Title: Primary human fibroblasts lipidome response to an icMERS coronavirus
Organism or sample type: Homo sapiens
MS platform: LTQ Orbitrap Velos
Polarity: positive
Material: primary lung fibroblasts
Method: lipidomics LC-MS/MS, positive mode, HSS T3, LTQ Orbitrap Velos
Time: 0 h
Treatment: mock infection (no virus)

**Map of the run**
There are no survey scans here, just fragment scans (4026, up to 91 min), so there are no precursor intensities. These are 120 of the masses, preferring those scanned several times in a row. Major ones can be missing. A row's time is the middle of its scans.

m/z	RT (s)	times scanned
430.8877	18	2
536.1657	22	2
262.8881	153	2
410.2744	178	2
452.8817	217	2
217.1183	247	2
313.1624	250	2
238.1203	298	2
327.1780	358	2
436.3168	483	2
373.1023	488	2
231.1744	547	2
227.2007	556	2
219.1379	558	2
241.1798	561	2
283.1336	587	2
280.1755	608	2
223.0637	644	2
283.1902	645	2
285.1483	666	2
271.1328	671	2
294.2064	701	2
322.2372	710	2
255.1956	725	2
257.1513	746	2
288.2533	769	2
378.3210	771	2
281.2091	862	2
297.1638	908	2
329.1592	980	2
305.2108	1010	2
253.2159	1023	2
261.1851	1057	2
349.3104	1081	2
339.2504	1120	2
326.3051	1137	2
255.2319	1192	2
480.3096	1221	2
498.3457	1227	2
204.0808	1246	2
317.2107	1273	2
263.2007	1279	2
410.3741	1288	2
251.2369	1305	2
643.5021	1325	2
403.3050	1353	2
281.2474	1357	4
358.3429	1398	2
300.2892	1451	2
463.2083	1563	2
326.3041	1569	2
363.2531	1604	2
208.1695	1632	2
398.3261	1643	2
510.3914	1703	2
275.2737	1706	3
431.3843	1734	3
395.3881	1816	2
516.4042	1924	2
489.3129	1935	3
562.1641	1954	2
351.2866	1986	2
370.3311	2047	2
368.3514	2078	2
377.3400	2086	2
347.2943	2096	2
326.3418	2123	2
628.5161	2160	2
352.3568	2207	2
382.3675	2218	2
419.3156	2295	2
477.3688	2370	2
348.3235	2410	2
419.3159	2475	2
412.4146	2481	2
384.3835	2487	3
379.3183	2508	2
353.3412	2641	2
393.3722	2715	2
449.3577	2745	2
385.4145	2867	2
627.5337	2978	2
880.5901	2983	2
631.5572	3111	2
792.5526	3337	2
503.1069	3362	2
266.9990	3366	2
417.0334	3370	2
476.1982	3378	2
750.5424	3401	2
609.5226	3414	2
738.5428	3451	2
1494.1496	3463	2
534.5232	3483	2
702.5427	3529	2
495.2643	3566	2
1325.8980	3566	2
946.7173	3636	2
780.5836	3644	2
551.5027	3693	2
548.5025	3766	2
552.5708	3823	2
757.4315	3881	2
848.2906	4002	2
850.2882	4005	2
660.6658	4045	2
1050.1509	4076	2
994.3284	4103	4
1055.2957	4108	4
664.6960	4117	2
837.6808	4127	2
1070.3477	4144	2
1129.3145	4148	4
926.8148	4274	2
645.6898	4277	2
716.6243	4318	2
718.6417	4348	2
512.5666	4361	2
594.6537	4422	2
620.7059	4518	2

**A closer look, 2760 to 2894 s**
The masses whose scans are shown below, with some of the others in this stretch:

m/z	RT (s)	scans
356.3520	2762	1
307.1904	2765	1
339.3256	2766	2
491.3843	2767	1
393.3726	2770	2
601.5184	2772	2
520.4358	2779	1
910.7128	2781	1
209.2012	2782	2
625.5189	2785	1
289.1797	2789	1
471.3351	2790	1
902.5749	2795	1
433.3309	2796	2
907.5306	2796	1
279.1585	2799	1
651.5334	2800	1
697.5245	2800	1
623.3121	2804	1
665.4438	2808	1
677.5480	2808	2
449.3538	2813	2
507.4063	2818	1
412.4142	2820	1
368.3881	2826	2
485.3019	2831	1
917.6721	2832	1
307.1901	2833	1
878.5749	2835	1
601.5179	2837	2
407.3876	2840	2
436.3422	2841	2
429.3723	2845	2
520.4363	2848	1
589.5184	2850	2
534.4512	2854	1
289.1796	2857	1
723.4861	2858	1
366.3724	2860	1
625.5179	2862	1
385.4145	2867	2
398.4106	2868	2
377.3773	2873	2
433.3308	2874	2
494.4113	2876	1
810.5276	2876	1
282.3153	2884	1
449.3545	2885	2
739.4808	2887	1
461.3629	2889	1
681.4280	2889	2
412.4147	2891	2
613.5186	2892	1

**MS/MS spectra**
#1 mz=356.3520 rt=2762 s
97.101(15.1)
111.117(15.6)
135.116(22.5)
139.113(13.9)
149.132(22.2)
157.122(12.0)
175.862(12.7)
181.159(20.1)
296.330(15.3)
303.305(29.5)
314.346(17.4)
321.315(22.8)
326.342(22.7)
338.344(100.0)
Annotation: Ion formula C22H46NO2+; adduct and structure open. (p = 0.99).
Peak assignments:
- 97.101 C7H13+
- 111.117 C8H15+
- 135.116 C10H15+
- 149.132 C11H17+
- 157.122 C9H17O2+
- 181.159 C12H21O+
- 296.330 C20H42N+ loss of C2H4O2
- 303.305 C22H39+ loss of 2 H2O + NH3
- 321.315 C22H41O+ loss of H2O + NH3
- 326.342 C21H44NO+ loss of CH2O

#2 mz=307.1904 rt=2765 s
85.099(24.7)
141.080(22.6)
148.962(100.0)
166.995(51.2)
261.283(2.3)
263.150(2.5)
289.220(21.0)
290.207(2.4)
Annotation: Ion formula C18H27O4+; adduct and structure open. A better scan would help confirm this. Much of the strong signal is not assigned to this ion.

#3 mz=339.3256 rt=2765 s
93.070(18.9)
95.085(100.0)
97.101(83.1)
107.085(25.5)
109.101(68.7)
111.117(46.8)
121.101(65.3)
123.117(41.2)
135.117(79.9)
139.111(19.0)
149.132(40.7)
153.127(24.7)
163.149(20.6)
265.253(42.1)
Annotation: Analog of FA 18:1 ethyl ester; mass difference +28.0313, +C2H4. Likely C22H42O2, observed as [M+H]+. Reads as C2H4 more (chain two carbons longer, or two methyls). The formula is firmer than the structure.
Peak assignments:
- 93.070 C7H9+
- 95.085 C7H11+
- 97.101 C7H13+
- 107.085 C8H11+
- 109.101 C8H13+
- 111.117 C8H15+
- 121.101 C9H13+
- 123.117 C9H15+
- 135.117 C10H15+
- 139.111 C9H15O+
- 149.132 C11H17+
- 153.127 C10H17O+
- 163.149 C12H19+
- 265.253 C18H33O+ loss of C4H10O

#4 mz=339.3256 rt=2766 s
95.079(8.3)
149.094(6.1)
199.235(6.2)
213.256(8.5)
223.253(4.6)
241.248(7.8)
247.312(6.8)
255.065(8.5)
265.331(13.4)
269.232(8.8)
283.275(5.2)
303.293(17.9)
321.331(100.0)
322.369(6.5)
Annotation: Ion formula C22H43O2+; adduct and structure open. A better scan would help confirm this. Much of the strong signal is not assigned to this ion.

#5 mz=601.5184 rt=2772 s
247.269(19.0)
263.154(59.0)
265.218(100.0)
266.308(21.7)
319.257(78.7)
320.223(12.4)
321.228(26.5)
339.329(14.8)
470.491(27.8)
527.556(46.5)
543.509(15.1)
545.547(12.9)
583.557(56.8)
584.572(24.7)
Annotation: Best ion formula, uncertain: C39H69O4+. A better scan would help confirm this.

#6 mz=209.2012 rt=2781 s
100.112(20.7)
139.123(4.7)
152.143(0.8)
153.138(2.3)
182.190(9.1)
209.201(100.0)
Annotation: Likely formula C13H24N2 ([M+H]+, ion C13H25N2+). (p = 0.82).
Peak assignments:
- 100.112 C6H14N+
- 139.123 C8H15N2+ loss of C5H10
- 153.138 C9H17N2+ loss of C4H8
- 182.190 C12H24N+ loss of HCN
- 209.201 precursor

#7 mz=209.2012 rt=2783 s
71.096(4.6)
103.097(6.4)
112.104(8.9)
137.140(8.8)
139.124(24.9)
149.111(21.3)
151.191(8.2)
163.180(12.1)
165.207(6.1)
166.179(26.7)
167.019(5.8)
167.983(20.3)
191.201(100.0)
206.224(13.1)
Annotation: Ion formula C13H25N2+; adduct and structure open. A better scan would help confirm this. Much of the strong signal is not assigned to this ion.

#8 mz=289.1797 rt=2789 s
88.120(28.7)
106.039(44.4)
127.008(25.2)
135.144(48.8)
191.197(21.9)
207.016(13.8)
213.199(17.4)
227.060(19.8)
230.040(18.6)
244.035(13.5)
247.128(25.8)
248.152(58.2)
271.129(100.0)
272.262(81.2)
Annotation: Best ion formula, uncertain: C18H25O3+. Another ion of the same compound would help confirm this. Much of the strong signal is not assigned to this ion.

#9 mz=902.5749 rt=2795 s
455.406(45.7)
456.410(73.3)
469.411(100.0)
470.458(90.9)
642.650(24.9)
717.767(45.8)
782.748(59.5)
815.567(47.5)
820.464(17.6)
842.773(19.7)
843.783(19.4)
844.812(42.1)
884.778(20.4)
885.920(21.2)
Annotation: Ion formula C47H85NO13P+; adduct and structure open. Another ion of the same compound would help confirm this.

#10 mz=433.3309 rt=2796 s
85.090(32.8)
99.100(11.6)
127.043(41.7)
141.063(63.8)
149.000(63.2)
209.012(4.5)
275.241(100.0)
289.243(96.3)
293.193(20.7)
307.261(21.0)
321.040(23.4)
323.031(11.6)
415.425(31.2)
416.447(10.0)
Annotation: Best ion formula, uncertain: C27H45O4+. A better scan would help confirm this. Much of the strong signal is not assigned to this ion.

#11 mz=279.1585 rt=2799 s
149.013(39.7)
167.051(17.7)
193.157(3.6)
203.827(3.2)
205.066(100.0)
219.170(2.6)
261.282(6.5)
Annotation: Ion formula C16H23O4+; adduct and structure open. A better scan would help confirm this. Much of the strong signal is not assigned to this ion.

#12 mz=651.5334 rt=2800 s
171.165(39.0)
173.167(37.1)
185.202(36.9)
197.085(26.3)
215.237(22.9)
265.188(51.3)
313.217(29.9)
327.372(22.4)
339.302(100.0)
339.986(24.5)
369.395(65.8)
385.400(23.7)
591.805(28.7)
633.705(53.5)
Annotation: Ion formula C43H71O4+; adduct and structure open. A better scan would help confirm this.

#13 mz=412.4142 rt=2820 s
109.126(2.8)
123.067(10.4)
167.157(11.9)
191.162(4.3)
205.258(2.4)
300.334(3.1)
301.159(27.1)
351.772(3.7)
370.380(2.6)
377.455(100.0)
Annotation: Best ion formula, uncertain: C26H54NO2+. A better scan would help confirm this. Much of the strong signal is not assigned to this ion.

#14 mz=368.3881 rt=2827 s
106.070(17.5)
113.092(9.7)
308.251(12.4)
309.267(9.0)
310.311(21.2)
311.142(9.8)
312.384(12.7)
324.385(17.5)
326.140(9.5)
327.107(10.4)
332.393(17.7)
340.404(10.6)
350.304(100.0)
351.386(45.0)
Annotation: Best ion formula, uncertain: C24H50NO+.

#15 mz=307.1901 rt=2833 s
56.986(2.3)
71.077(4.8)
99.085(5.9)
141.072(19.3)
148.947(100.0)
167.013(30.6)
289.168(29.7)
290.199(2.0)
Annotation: Ion formula C18H27O4+; adduct and structure open. A better scan would help confirm this. Much of the strong signal is not assigned to this ion.

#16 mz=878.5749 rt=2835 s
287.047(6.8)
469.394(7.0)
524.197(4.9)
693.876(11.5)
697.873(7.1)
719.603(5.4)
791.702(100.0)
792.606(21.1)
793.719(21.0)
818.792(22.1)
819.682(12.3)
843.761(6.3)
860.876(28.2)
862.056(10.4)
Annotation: Best ion formula, uncertain: C45H85NO13P+. Another ion of the same compound would help confirm this. Much of the strong signal is not assigned to this ion.

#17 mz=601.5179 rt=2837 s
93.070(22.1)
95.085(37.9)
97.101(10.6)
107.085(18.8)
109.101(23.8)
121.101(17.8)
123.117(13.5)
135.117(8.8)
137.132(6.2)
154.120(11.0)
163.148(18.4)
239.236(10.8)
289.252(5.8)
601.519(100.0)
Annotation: Likely formula C39H70O5 ([M+H-H2O]+, ion C39H69O4+). (p = 0.96).
Peak assignments:
- 93.070 C7H9+
- 95.085 C7H11+
- 97.101 C7H13+
- 107.085 C8H11+
- 109.101 C8H13+
- 121.101 C9H13+
- 123.117 C9H15+
- 135.117 C10H15+
- 137.132 C10H17+
- 163.148 C12H19+
- 239.236 C16H31O+
- 289.252 C20H33O+
- 601.519 precursor

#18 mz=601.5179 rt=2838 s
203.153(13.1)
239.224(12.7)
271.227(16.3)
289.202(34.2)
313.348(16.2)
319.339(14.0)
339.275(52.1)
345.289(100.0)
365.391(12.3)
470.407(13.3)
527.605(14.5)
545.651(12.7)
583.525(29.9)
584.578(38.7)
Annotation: Ion formula C39H69O4+; adduct and structure open. A better scan would help confirm this. Much of the strong signal is not assigned to this ion.

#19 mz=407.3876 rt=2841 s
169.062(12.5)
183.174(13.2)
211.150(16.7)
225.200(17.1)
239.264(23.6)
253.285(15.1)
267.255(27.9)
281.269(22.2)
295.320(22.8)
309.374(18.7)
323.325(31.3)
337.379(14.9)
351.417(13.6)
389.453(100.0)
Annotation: Ion formula C27H51O2+; adduct and structure open. A better scan would help confirm this. Much of the strong signal is not assigned to this ion.

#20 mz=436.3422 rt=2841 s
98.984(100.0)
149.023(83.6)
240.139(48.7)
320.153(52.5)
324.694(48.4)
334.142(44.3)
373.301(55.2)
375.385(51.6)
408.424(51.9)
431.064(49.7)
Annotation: Best ion formula, uncertain: C26H46NO4+. A better scan would help confirm this.

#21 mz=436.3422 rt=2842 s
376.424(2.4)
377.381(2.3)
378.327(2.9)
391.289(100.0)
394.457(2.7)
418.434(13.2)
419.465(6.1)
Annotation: Best ion formula, uncertain: C26H46NO4+. A better scan would help confirm this. Much of the strong signal is not assigned to this ion.

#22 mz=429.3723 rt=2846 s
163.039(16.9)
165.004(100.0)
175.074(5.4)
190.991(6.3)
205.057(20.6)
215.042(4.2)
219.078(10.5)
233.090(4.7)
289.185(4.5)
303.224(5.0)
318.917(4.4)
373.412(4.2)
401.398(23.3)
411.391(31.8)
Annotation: Ion formula C29H49O2+; adduct and structure open. A better scan would help confirm this. Much of the strong signal is not assigned to this ion.

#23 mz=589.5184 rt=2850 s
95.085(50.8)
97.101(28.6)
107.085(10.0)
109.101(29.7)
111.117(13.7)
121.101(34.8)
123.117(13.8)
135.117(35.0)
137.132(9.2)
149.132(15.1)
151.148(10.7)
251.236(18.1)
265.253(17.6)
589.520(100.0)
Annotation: Ion formula C38H69O4+; adduct and structure open. (p = 0.99).
Peak assignments:
- 95.085 C7H11+
- 97.101 C7H13+
- 107.085 C8H11+
- 109.101 C8H13+
- 111.117 C8H15+
- 121.101 C9H13+
- 123.117 C9H15+
- 135.117 C10H15+
- 137.132 C10H17+
- 149.132 C11H17+
- 151.148 C11H19+
- 251.236 C17H31O+
- 265.253 C18H33O+
- 589.520 precursor

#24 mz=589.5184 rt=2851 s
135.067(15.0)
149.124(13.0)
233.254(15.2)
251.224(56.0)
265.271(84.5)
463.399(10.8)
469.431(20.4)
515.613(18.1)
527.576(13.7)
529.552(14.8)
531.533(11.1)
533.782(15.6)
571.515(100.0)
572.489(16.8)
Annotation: Ion formula C38H69O4+; adduct and structure open. A better scan would help confirm this.

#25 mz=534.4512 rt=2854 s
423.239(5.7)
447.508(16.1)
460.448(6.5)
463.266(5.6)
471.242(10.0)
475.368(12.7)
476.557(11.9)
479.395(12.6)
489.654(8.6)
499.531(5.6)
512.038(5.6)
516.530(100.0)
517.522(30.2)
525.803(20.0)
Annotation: Best ion formula, uncertain: C33H60NO4+. A better scan would help confirm this. Much of the strong signal is not assigned to this ion.

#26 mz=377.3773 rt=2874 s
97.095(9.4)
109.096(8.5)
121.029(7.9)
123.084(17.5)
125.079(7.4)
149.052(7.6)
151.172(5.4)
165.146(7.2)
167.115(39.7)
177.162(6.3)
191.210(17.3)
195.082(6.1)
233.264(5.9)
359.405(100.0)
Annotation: Best ion formula, uncertain: C26H49O+. A better scan would help confirm this. Much of the strong signal is not assigned to this ion.

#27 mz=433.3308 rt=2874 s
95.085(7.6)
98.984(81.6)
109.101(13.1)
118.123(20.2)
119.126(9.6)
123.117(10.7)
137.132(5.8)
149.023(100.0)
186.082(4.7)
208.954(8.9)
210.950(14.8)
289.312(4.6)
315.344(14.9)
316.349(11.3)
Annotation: Best ion formula, uncertain: C27H45O4+.

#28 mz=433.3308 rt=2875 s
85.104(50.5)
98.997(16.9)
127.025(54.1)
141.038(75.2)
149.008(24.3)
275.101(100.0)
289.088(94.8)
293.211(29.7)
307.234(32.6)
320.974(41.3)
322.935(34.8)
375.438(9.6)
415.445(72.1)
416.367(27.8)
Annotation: Best ion formula, uncertain: C27H45O4+. A better scan would help confirm this. Much of the strong signal is not assigned to this ion.

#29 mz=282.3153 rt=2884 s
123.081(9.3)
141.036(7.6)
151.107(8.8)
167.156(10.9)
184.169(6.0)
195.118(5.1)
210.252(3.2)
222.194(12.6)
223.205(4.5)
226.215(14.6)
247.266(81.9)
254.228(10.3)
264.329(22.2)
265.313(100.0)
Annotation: Best ion formula, uncertain: C19H40N+. A better scan would help confirm this. Much of the strong signal is not assigned to this ion.

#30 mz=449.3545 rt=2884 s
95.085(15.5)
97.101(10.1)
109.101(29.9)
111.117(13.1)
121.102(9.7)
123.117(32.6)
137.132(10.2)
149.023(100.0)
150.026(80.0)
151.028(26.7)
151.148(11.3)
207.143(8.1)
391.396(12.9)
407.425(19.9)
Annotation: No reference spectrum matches. No confident formula. By mass alone: 151.148 C11H19+, 123.117 C9H15+, 111.117 C8H15+, 109.101 C8H13+, 97.101 C7H13+, 95.085 C7H11+.

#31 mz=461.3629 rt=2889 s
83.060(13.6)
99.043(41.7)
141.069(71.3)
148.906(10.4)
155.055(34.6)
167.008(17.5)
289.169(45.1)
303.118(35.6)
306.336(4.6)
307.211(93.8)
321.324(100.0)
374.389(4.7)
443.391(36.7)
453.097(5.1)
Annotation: Ion formula C29H49O4+; adduct and structure open. A better scan would help confirm this. Much of the strong signal is not assigned to this ion.

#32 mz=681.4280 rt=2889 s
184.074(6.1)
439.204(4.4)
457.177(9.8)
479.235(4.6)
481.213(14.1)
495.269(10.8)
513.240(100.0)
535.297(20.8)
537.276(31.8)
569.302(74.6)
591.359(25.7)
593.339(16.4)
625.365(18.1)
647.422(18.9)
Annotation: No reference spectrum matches. Candidate ion formulas, none certain: C41H62O6P+ 0.37; C31H61N4O12+ 0.12. Losses from the precursor: C4H8 to 625.365.

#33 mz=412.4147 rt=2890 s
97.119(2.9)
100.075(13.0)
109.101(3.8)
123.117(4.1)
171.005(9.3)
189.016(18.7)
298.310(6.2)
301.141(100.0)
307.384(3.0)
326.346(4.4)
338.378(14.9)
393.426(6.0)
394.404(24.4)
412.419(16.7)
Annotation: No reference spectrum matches. No confident formula. Losses from the precursor: H2O to 394.404. By mass alone: 100.075 C5H10NO+.

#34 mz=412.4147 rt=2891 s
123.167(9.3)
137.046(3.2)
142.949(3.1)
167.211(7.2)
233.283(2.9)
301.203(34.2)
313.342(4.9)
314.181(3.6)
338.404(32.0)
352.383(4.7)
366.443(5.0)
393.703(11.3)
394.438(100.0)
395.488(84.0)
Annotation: Best ion formula, uncertain: C26H54NO2+. Much of the strong signal is not assigned to this ion.

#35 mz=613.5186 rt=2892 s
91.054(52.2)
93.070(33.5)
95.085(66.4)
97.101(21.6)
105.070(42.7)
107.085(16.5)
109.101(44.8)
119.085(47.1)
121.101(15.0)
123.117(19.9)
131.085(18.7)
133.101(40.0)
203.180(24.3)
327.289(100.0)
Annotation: Best ion formula, uncertain: C40H69O4+.
Peak assignments:
- 91.054 C7H7+
- 93.070 C7H9+
- 95.085 C7H11+
- 97.101 C7H13+
- 105.070 C8H9+
- 107.085 C8H11+
- 109.101 C8H13+
- 119.085 C9H11+
- 121.101 C9H13+
- 123.117 C9H15+
- 131.085 C10H11+
- 133.101 C10H13+
- 203.180 C15H23+
- 327.289 C20H39O3+

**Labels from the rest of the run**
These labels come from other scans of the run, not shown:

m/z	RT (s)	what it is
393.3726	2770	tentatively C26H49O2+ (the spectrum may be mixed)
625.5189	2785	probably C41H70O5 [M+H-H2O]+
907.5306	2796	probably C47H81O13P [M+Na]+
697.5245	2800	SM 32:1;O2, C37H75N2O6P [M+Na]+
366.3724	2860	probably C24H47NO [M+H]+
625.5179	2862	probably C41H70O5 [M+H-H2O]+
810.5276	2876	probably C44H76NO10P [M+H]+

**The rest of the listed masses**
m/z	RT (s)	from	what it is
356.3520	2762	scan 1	C22H46NO2+
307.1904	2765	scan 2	probably C18H27O4+ (the spectrum may be mixed)
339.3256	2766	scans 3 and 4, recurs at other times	probably C22H42O2 [M+H]+ (perhaps background, or a peak's tail)
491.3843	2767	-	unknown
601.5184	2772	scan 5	tentatively C39H69O4+
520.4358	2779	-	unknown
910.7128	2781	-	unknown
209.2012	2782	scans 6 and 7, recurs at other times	probably C13H24N2 [M+H]+ (perhaps background, or a peak's tail)
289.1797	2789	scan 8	tentatively C18H25O3+ (the spectrum may be mixed)
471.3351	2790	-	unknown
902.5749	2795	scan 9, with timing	probably [M+NH4]+ of the molecule that gives 907.5306 (C47H81O13P)
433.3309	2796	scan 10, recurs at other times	tentatively C27H45O4+ (the spectrum may be mixed) (perhaps background, or a peak's tail)
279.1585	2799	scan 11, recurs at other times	probably C16H23O4+ (the spectrum may be mixed) (perhaps background, or a peak's tail)
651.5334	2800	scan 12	probably C43H71O4+
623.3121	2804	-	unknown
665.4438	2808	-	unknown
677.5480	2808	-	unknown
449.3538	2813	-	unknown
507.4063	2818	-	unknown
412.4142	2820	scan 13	tentatively C26H54NO2+ (the spectrum may be mixed)
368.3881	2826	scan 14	tentatively C24H50NO+
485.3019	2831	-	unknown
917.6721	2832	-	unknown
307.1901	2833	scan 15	probably C18H27O4+ (the spectrum may be mixed)
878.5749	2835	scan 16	tentatively C45H85NO13P+ (the spectrum may be mixed)
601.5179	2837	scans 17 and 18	probably C39H70O5 [M+H-H2O]+
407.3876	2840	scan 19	probably C27H51O2+ (the spectrum may be mixed)
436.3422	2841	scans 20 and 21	tentatively C26H46NO4+
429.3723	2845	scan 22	probably C29H49O2+ (the spectrum may be mixed)
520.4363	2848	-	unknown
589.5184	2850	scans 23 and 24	C38H69O4+
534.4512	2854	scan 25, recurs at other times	tentatively C33H60NO4+ (the spectrum may be mixed) (perhaps background, or a peak's tail)
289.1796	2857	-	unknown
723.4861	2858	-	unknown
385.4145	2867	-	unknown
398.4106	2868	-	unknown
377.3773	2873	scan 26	tentatively C26H49O+ (the spectrum may be mixed)
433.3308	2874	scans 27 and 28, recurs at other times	tentatively C27H45O4+ (perhaps background, or a peak's tail)
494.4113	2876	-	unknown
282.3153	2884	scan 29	tentatively C19H40N+ (the spectrum may be mixed)
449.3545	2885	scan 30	unknown
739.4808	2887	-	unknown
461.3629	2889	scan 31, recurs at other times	probably C29H49O4+ (the spectrum may be mixed) (perhaps background, or a peak's tail)
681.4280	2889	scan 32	unknown
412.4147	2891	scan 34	tentatively C26H54NO2+ (the spectrum may be mixed)
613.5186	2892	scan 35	tentatively C40H69O4+

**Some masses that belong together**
- At 2796 s, 2 masses probably come from one molecule, C47H81O13P: 907.5306 [M+Na]+ and 902.5749 [M+NH4]+.